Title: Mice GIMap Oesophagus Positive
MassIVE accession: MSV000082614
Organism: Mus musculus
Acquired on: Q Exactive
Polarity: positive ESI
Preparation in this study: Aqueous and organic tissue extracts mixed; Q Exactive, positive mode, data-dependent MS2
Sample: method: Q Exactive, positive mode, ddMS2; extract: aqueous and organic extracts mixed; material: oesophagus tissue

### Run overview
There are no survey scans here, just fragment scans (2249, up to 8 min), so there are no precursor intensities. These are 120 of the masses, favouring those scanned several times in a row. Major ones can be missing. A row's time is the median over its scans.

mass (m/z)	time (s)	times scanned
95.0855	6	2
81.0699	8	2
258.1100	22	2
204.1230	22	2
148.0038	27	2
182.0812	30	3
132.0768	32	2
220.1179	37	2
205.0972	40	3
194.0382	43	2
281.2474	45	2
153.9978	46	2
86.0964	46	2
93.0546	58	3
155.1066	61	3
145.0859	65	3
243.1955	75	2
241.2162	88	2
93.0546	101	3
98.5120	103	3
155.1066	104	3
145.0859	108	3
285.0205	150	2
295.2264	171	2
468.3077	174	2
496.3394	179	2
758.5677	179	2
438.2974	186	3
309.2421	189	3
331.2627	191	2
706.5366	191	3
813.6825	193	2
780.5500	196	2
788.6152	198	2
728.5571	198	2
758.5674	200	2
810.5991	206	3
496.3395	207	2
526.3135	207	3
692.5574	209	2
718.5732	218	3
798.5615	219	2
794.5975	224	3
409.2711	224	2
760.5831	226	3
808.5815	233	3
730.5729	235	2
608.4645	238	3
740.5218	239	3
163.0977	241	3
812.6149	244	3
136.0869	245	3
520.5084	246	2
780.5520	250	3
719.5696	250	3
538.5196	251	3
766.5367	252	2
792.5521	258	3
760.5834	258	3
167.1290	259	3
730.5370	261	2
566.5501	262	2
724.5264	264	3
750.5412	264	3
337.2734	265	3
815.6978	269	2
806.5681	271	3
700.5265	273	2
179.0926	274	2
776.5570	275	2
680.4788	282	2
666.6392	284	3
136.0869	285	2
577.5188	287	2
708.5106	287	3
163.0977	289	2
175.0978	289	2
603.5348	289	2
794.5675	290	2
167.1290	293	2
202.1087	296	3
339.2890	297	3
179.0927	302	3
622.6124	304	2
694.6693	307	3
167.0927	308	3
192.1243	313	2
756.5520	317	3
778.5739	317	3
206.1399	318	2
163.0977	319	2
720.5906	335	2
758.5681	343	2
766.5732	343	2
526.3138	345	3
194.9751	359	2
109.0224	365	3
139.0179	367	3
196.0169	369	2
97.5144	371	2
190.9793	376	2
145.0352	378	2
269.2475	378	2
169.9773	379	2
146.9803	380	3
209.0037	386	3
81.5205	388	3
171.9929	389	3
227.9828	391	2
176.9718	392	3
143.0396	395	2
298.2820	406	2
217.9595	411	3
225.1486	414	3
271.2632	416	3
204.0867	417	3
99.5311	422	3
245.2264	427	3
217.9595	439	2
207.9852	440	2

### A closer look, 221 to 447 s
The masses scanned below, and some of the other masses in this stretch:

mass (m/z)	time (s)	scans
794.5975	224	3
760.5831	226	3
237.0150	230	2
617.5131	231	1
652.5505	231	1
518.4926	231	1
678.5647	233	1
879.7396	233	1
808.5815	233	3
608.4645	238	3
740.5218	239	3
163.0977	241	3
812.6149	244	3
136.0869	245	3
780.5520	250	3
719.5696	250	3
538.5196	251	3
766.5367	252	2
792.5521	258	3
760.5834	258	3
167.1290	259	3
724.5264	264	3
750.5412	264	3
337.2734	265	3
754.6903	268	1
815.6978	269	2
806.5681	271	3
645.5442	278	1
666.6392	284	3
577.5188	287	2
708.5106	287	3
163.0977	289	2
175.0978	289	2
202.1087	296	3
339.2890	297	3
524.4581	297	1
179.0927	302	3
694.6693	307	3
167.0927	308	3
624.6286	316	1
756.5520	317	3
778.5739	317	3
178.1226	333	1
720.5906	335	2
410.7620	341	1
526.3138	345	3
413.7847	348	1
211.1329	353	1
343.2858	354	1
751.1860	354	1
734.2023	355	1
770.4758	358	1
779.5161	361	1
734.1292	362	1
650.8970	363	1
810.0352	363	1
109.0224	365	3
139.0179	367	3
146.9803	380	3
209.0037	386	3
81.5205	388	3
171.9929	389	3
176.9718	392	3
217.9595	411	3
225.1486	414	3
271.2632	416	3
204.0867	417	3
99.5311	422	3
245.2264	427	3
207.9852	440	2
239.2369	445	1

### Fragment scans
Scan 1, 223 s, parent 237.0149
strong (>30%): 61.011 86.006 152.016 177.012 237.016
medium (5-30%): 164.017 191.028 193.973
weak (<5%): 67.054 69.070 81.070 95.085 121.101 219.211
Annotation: [M+H]+ of C10H8N2OS2; best candidate, uncertain: 2-(4,5-dihydro-1,3-thiazol-2-yl)-1,3-benzothiazol-6-ol, Oc1ccc2nc(C3=NCCS3)sc2c1. Confidence 0.52. Likely class: Benzothiazoles.
Possible structures for C10H8N2OS2 [M+H]+ (probability):
  2-(4,5-dihydro-1,3-thiazol-2-yl)-1,3-benzothiazol-6-ol, Oc1ccc2nc(C3=NCCS3)sc2c1: 0.52
  2-(4,5-dihydro-1,3-thiazol-2-yl)-1,2-benzothiazol-3-one, O=c1c2ccccc2sn1C1=NCCS1: 0.04
  2-(4,5-dihydro-1,3-thiazol-2-yl)-1,3-benzothiazol-4-ol, Oc1cccc2sc(C3=NCCS3)nc12: 0.04
  something else: 0.40
Fragment ions:
  m/z 237.016 C10H9N2OS2+ (precursor)
  m/z 191.028 C9H7N2OS+ (CH2S lost)
  m/z 177.012 C8H5N2OS+ (C2H4S lost)
  m/z 164.017 C8H6NOS+ (C2H3NS lost)
  m/z 152.016 C7H6NOS+ (C3H3NS lost)
  m/z 86.006 C3H4NS+ (C7H5NOS lost)
  m/z 61.011 C2H5S+ (C8H4N2OS lost)

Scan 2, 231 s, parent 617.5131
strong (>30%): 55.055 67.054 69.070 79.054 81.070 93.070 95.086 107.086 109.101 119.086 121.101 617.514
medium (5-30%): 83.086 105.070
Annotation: Best ion formula, uncertain: C39H69O5+.
Fragment ions:
  m/z 617.514 C39H69O5+ (precursor)
  m/z 121.101 C9H13+
  m/z 119.086 C9H11+
  m/z 109.101 C8H13+
  m/z 107.086 C8H11+
  m/z 105.070 C8H9+
  m/z 95.086 C7H11+
  m/z 93.070 C7H9+
  m/z 83.086 C6H11+
  m/z 81.070 C6H9+
  m/z 79.054 C6H7+
  m/z 69.070 C5H9+
  m/z 67.054 C5H7+
  m/z 55.055 C4H7+

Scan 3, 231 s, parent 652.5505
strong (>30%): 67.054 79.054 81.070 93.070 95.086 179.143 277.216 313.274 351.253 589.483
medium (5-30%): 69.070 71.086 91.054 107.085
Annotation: Best ion formula, uncertain: C39H74NO6+.
Fragment ions:
  m/z 589.483 C37H65O5+
  m/z 351.253 C21H35O4+
  m/z 313.274 C19H37O3+
  m/z 277.216 C18H29O2+
  m/z 179.143 C12H19O+
  m/z 107.085 C8H11+
  m/z 95.086 C7H11+
  m/z 93.070 C7H9+
  m/z 91.054 C7H7+
  m/z 81.070 C6H9+
  m/z 79.054 C6H7+
  m/z 71.086 C5H11+
  m/z 69.070 C5H9+
  m/z 67.054 C5H7+

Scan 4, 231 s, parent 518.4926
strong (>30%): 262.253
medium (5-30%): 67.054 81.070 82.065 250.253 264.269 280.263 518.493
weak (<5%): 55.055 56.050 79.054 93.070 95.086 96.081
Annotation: Tentatively the lipid Cer 34:2;O2 (C34H65NO3, [M+H-H2O]+). Confidence 0.60.
Fragment ions:
  m/z 518.493 C34H64NO2+ (precursor)
  m/z 280.263 C18H34NO+
  m/z 264.269 C18H34N+
  m/z 262.253 C18H32N+
  m/z 250.253 C17H32N+
  m/z 96.081 C6H10N+
  m/z 95.086 C7H11+
  m/z 82.065 C5H8N+
  m/z 81.070 C6H9+
  m/z 67.054 C5H7+
  m/z 56.050 C3H6N+

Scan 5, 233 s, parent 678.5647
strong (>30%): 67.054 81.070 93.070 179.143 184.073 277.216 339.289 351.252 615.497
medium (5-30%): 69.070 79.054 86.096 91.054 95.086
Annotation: Fragments with one fitting formula: 95.086 C7H11+, 93.070 C7H9+, 91.054 C7H7+, 86.096 C5H12N+, 81.070 C6H9+, 79.054 C6H7+, 69.070 C5H9+, 67.054 C5H7+. Often a marker: 91.054 (benzyl or tropylium); isomers are possible. Formula: undetermined. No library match.

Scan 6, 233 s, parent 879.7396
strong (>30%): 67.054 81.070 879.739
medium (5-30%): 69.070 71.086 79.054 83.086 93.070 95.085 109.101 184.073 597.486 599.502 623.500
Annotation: Fragments with one fitting formula: 109.101 C8H13+, 95.085 C7H11+, 93.070 C7H9+, 83.086 C6H11+, 81.070 C6H9+, 79.054 C6H7+, 71.086 C5H11+, 69.070 C5H9+, 67.054 C5H7+. Formula: undetermined. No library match.

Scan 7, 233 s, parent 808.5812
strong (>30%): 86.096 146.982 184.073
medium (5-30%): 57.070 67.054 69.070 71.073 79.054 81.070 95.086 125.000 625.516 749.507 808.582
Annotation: Best ion formula, uncertain: C44H84NNaO8P+. Confidence 0.52. Likely class: Glycerophospholipids.
Fragment ions:
  m/z 808.582 C44H84NNaO8P+ (precursor)
  m/z 749.507 C41H75NaO8P+ (C3H9N lost)
  m/z 146.982 C2H5NaO4P+
  m/z 95.086 C7H11+
  m/z 86.096 C5H12N+
  m/z 81.070 C6H9+
  m/z 79.054 C6H7+
  m/z 69.070 C5H9+
  m/z 67.054 C5H7+
  m/z 57.070 C4H9+

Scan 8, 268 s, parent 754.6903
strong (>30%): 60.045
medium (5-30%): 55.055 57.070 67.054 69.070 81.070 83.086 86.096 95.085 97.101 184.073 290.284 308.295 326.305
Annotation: The ion is best explained as C46H92NO6+.
Fragment ions:
  m/z 326.305 C20H40NO2+
  m/z 308.295 C20H38NO+
  m/z 290.284 C20H36N+
  m/z 97.101 C7H13+
  m/z 95.085 C7H11+
  m/z 86.096 C5H12N+
  m/z 83.086 C6H11+
  m/z 81.070 C6H9+
  m/z 69.070 C5H9+
  m/z 67.054 C5H7+
  m/z 60.045 C2H6NO+
  m/z 57.070 C4H9+
  m/z 55.055 C4H7+

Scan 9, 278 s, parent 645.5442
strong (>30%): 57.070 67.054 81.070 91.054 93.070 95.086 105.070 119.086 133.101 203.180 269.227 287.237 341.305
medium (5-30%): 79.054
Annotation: Best ion formula, uncertain: C41H73O5+.
Fragment ions:
  m/z 341.305 C21H41O3+
  m/z 287.237 C20H31O+
  m/z 269.227 C20H29+
  m/z 203.180 C15H23+
  m/z 133.101 C10H13+
  m/z 119.086 C9H11+
  m/z 105.070 C8H9+
  m/z 95.086 C7H11+
  m/z 93.070 C7H9+
  m/z 91.054 C7H7+
  m/z 81.070 C6H9+
  m/z 79.054 C6H7+
  m/z 67.054 C5H7+
  m/z 57.070 C4H9+

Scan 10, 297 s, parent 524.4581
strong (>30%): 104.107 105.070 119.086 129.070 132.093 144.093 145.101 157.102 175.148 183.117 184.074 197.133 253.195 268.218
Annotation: Fragments with one fitting formula: 157.102 C12H13+, 145.101 C11H13+, 129.070 C10H9+, 119.086 C9H11+, 105.070 C8H9+, 104.107 C5H14NO+. Often a marker: 104.107 (choline); isomers are possible. Formula: undetermined. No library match.

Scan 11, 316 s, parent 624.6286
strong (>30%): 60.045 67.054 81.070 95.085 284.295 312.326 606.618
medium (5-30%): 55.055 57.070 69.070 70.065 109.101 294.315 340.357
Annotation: Tentatively the lipid Cer 40:0;O2 (C40H81NO3, [M+H]+). Confidence 0.54.
Fragment ions:
  m/z 606.618 C40H80NO2+ (H2O lost)
  m/z 340.357 C22H46NO+
  m/z 312.326 C20H42NO+
  m/z 294.315 C20H40N+
  m/z 284.295 C18H38NO+
  m/z 109.101 C8H13+
  m/z 95.085 C7H11+
  m/z 81.070 C6H9+
  m/z 70.065 C4H8N+
  m/z 69.070 C5H9+
  m/z 67.054 C5H7+
  m/z 60.045 C2H6NO+
  m/z 57.070 C4H9+
  m/z 55.055 C4H7+

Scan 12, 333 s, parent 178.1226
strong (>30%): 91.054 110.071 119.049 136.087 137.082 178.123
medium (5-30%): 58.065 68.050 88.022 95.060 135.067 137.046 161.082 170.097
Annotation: Best ion formula, uncertain: C11H16NO+. This spectrum alone may not be enough to confirm it.

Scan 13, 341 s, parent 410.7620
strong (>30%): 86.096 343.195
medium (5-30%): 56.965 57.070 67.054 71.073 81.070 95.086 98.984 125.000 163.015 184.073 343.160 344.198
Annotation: Fragments with one fitting formula: 95.086 C7H11+, 86.096 C5H12N+, 81.070 C6H9+, 67.054 C5H7+, 57.070 C4H9+. Formula: undetermined. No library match.

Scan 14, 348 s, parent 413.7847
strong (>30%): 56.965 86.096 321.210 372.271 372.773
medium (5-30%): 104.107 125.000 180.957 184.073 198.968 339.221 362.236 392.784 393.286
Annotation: Fragments with one fitting formula: 104.107 C5H14NO+, 86.096 C5H12N+. Often a marker: 104.107 (choline); isomers are possible. Formula: undetermined. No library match.

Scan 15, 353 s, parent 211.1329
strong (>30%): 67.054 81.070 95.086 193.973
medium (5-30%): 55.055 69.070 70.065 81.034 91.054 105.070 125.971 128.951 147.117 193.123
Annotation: Losses from the precursor: H2O to 193.123, CH2O2 + H2O to 147.117. Fragments with one fitting formula: 147.117 C11H15+, 105.070 C8H9+, 95.086 C7H11+, 91.054 C7H7+, 81.070 C6H9+, 81.034 C5H5O+, 69.070 C5H9+, 67.054 C5H7+, 55.055 C4H7+. Often a marker: 91.054 (benzyl or tropylium); isomers are possible. Formula: undetermined. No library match.

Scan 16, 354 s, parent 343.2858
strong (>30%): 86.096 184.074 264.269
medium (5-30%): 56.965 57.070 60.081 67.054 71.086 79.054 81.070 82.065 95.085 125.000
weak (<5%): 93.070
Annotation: Fragments with one fitting formula: 95.085 C7H11+, 86.096 C5H12N+, 82.065 C5H8N+, 81.070 C6H9+, 79.054 C6H7+, 71.086 C5H11+, 67.054 C5H7+, 60.081 C3H10N+, 57.070 C4H9+. Formula: undetermined. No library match.

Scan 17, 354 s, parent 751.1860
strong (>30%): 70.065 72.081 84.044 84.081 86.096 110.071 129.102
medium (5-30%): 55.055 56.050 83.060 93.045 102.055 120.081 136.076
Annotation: Fragments with one fitting formula: 136.076 C8H10NO+, 129.102 C6H13N2O+, 120.081 C8H10N+, 110.071 C5H8N3+, 102.055 C4H8NO2+, 93.045 C5H5N2+, 86.096 C5H12N+, 84.081 C5H10N+, 84.044 C4H6NO+, 83.060 C4H7N2+, 72.081 C4H10N+, 70.065 C4H8N+, 56.050 C3H6N+, 55.055 C4H7+. Often a marker: 136.076 (tyrosine immonium), 120.081 (phenylalanine immonium), 110.071 (histidine immonium); isomers are possible. Formula: undetermined. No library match.

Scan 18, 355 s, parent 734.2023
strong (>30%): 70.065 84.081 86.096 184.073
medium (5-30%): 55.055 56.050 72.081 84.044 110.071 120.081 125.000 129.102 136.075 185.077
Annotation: Fragments with one fitting formula: 136.075 C8H10NO+, 129.102 C6H13N2O+, 120.081 C8H10N+, 110.071 C5H8N3+, 86.096 C5H12N+, 84.081 C5H10N+, 84.044 C4H6NO+, 72.081 C4H10N+, 70.065 C4H8N+, 56.050 C3H6N+, 55.055 C4H7+. Often a marker: 120.081 (phenylalanine immonium), 110.071 (histidine immonium), 84.081 (lysine or pipecolate immonium); isomers are possible. Formula: undetermined. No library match.

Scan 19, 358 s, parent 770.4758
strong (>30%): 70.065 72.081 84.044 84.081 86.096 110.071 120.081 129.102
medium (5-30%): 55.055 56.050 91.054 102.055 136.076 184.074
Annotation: Fragments with one fitting formula: 136.076 C8H10NO+, 129.102 C6H13N2O+, 120.081 C8H10N+, 110.071 C5H8N3+, 102.055 C4H8NO2+, 91.054 C7H7+, 86.096 C5H12N+, 84.081 C5H10N+, 84.044 C4H6NO+, 72.081 C4H10N+, 70.065 C4H8N+, 56.050 C3H6N+, 55.055 C4H7+. Often a marker: 136.076 (tyrosine immonium), 120.081 (phenylalanine immonium), 110.071 (histidine immonium); isomers are possible. Formula: undetermined. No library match.

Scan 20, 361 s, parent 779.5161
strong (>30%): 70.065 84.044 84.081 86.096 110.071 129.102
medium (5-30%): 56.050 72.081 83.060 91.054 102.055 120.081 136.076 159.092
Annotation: Fragments with one fitting formula: 159.092 C10H11N2+, 136.076 C8H10NO+, 129.102 C6H13N2O+, 120.081 C8H10N+, 110.071 C5H8N3+, 102.055 C4H8NO2+, 91.054 C7H7+, 86.096 C5H12N+, 84.081 C5H10N+, 84.044 C4H6NO+, 83.060 C4H7N2+, 72.081 C4H10N+, 70.065 C4H8N+, 56.050 C3H6N+. Often a marker: 136.076 (tyrosine immonium), 120.081 (phenylalanine immonium), 110.071 (histidine immonium); isomers are possible. Formula: undetermined. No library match.

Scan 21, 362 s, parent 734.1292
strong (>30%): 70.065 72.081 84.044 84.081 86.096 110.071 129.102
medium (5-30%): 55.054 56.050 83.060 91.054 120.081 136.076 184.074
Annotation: Fragments with one fitting formula: 136.076 C8H10NO+, 129.102 C6H13N2O+, 120.081 C8H10N+, 110.071 C5H8N3+, 91.054 C7H7+, 86.096 C5H12N+, 84.081 C5H10N+, 84.044 C4H6NO+, 83.060 C4H7N2+, 72.081 C4H10N+, 70.065 C4H8N+, 56.050 C3H6N+, 55.054 C4H7+. Often a marker: 136.076 (tyrosine immonium), 120.081 (phenylalanine immonium), 110.071 (histidine immonium); isomers are possible. Formula: undetermined. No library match.

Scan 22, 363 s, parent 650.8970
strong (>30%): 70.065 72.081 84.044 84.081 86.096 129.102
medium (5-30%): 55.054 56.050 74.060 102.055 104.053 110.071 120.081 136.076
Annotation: Fragments with one fitting formula: 136.076 C8H10NO+, 129.102 C6H13N2O+, 120.081 C8H10N+, 110.071 C5H8N3+, 102.055 C4H8NO2+, 86.096 C5H12N+, 84.081 C5H10N+, 84.044 C4H6NO+, 74.060 C3H8NO+, 72.081 C4H10N+, 70.065 C4H8N+, 56.050 C3H6N+, 55.054 C4H7+. Often a marker: 120.081 (phenylalanine immonium), 110.071 (histidine immonium), 86.096 (leucine or isoleucine immonium); isomers are possible. Formula: undetermined. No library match.

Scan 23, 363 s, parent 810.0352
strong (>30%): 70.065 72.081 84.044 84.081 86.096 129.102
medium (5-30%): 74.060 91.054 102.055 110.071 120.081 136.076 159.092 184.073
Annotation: Fragments with one fitting formula: 159.092 C10H11N2+, 136.076 C8H10NO+, 129.102 C6H13N2O+, 120.081 C8H10N+, 110.071 C5H8N3+, 102.055 C4H8NO2+, 91.054 C7H7+, 86.096 C5H12N+, 84.081 C5H10N+, 84.044 C4H6NO+, 74.060 C3H8NO+, 72.081 C4H10N+, 70.065 C4H8N+. Often a marker: 136.076 (tyrosine immonium), 120.081 (phenylalanine immonium), 110.071 (histidine immonium); isomers are possible. Formula: undetermined. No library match.

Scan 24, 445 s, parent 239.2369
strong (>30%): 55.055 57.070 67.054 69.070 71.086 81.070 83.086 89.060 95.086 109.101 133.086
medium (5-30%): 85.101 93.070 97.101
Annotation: Composition C16H31O+; not identified further. Confidence 1.00.
Possible structures for C16H30O [M+H]+ (probability):
  hexadec-1-yn-3-ol, C#CC(O)CCCCCCCCCCCCC: 0.06
  hexadec-1-en-5-one, C=CCCC(=O)CCCCCCCCCCC: 0.04
  something else: 0.90
Fragment ions:
  m/z 109.101 C8H13+ (C8H18O lost)
  m/z 97.101 C7H13+ (C9H18O lost)
  m/z 95.086 C7H11+ (C9H20O lost)
  m/z 93.070 C7H9+
  m/z 85.101 C6H13+ (C10H18O lost)
  m/z 83.086 C6H11+ (C10H20O lost)
  m/z 81.070 C6H9+ (C10H22O lost)
  m/z 71.086 C5H11+ (C11H20O lost)
  m/z 69.070 C5H9+ (C11H22O lost)
  m/z 67.054 C5H7+ (C11H24O lost)
  m/z 57.070 C4H9+ (C12H22O lost)
  m/z 55.055 C4H7+ (C12H24O lost)

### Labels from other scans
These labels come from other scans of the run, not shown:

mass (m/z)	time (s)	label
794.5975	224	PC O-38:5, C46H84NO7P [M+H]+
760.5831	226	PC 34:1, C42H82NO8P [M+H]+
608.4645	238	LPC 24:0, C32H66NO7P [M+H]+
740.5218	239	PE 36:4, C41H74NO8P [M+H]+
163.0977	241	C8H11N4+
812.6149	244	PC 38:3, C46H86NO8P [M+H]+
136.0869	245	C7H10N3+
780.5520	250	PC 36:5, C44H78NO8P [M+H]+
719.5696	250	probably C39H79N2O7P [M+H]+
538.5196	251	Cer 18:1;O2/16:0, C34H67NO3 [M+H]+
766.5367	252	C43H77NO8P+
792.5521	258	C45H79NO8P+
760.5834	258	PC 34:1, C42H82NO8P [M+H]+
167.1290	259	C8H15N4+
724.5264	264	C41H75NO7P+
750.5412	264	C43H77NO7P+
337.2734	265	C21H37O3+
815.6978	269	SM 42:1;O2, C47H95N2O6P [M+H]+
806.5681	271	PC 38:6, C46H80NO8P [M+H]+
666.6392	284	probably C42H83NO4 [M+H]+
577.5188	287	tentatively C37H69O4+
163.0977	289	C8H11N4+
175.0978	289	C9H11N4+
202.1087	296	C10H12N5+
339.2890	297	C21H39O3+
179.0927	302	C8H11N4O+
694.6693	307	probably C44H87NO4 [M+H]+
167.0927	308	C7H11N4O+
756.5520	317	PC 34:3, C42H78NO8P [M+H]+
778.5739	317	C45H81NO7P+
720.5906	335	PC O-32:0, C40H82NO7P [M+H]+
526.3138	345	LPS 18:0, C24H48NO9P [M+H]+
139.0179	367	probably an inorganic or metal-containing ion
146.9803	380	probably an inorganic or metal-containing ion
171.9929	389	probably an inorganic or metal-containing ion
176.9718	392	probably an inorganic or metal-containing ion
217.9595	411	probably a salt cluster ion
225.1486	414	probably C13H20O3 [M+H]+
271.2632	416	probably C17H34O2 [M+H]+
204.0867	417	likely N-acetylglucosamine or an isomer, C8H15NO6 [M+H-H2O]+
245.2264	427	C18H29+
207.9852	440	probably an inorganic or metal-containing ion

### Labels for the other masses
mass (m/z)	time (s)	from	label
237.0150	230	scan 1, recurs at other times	tentatively 2-(4,5-dihydro-1,3-thiazol-2-yl)-1,3-benzothiazol-6-ol, C10H8N2OS2 [M+H]+ (perhaps background, or a peak's tail)
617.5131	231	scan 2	tentatively C39H69O5+
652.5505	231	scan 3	tentatively C39H74NO6+
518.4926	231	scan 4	tentatively Cer 34:2;O2, C34H65NO3 [M+H-H2O]+
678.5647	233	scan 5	unknown
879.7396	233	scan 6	unknown
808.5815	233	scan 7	tentatively C44H84NNaO8P+
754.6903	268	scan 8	C46H92NO6+
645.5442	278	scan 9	tentatively C41H73O5+
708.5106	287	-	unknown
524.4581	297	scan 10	unknown
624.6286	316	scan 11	tentatively Cer 40:0;O2, C40H81NO3 [M+H]+
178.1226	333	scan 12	tentatively C11H16NO+
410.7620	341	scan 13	unknown
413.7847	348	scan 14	unknown
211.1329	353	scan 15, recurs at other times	unknown (perhaps background, or a peak's tail)
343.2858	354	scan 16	unknown
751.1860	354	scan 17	unknown
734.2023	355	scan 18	unknown
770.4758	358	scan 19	unknown
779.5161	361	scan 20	unknown
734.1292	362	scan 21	unknown
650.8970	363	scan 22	unknown
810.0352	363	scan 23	unknown
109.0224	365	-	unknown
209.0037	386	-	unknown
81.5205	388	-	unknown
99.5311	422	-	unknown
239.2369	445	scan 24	C16H31O+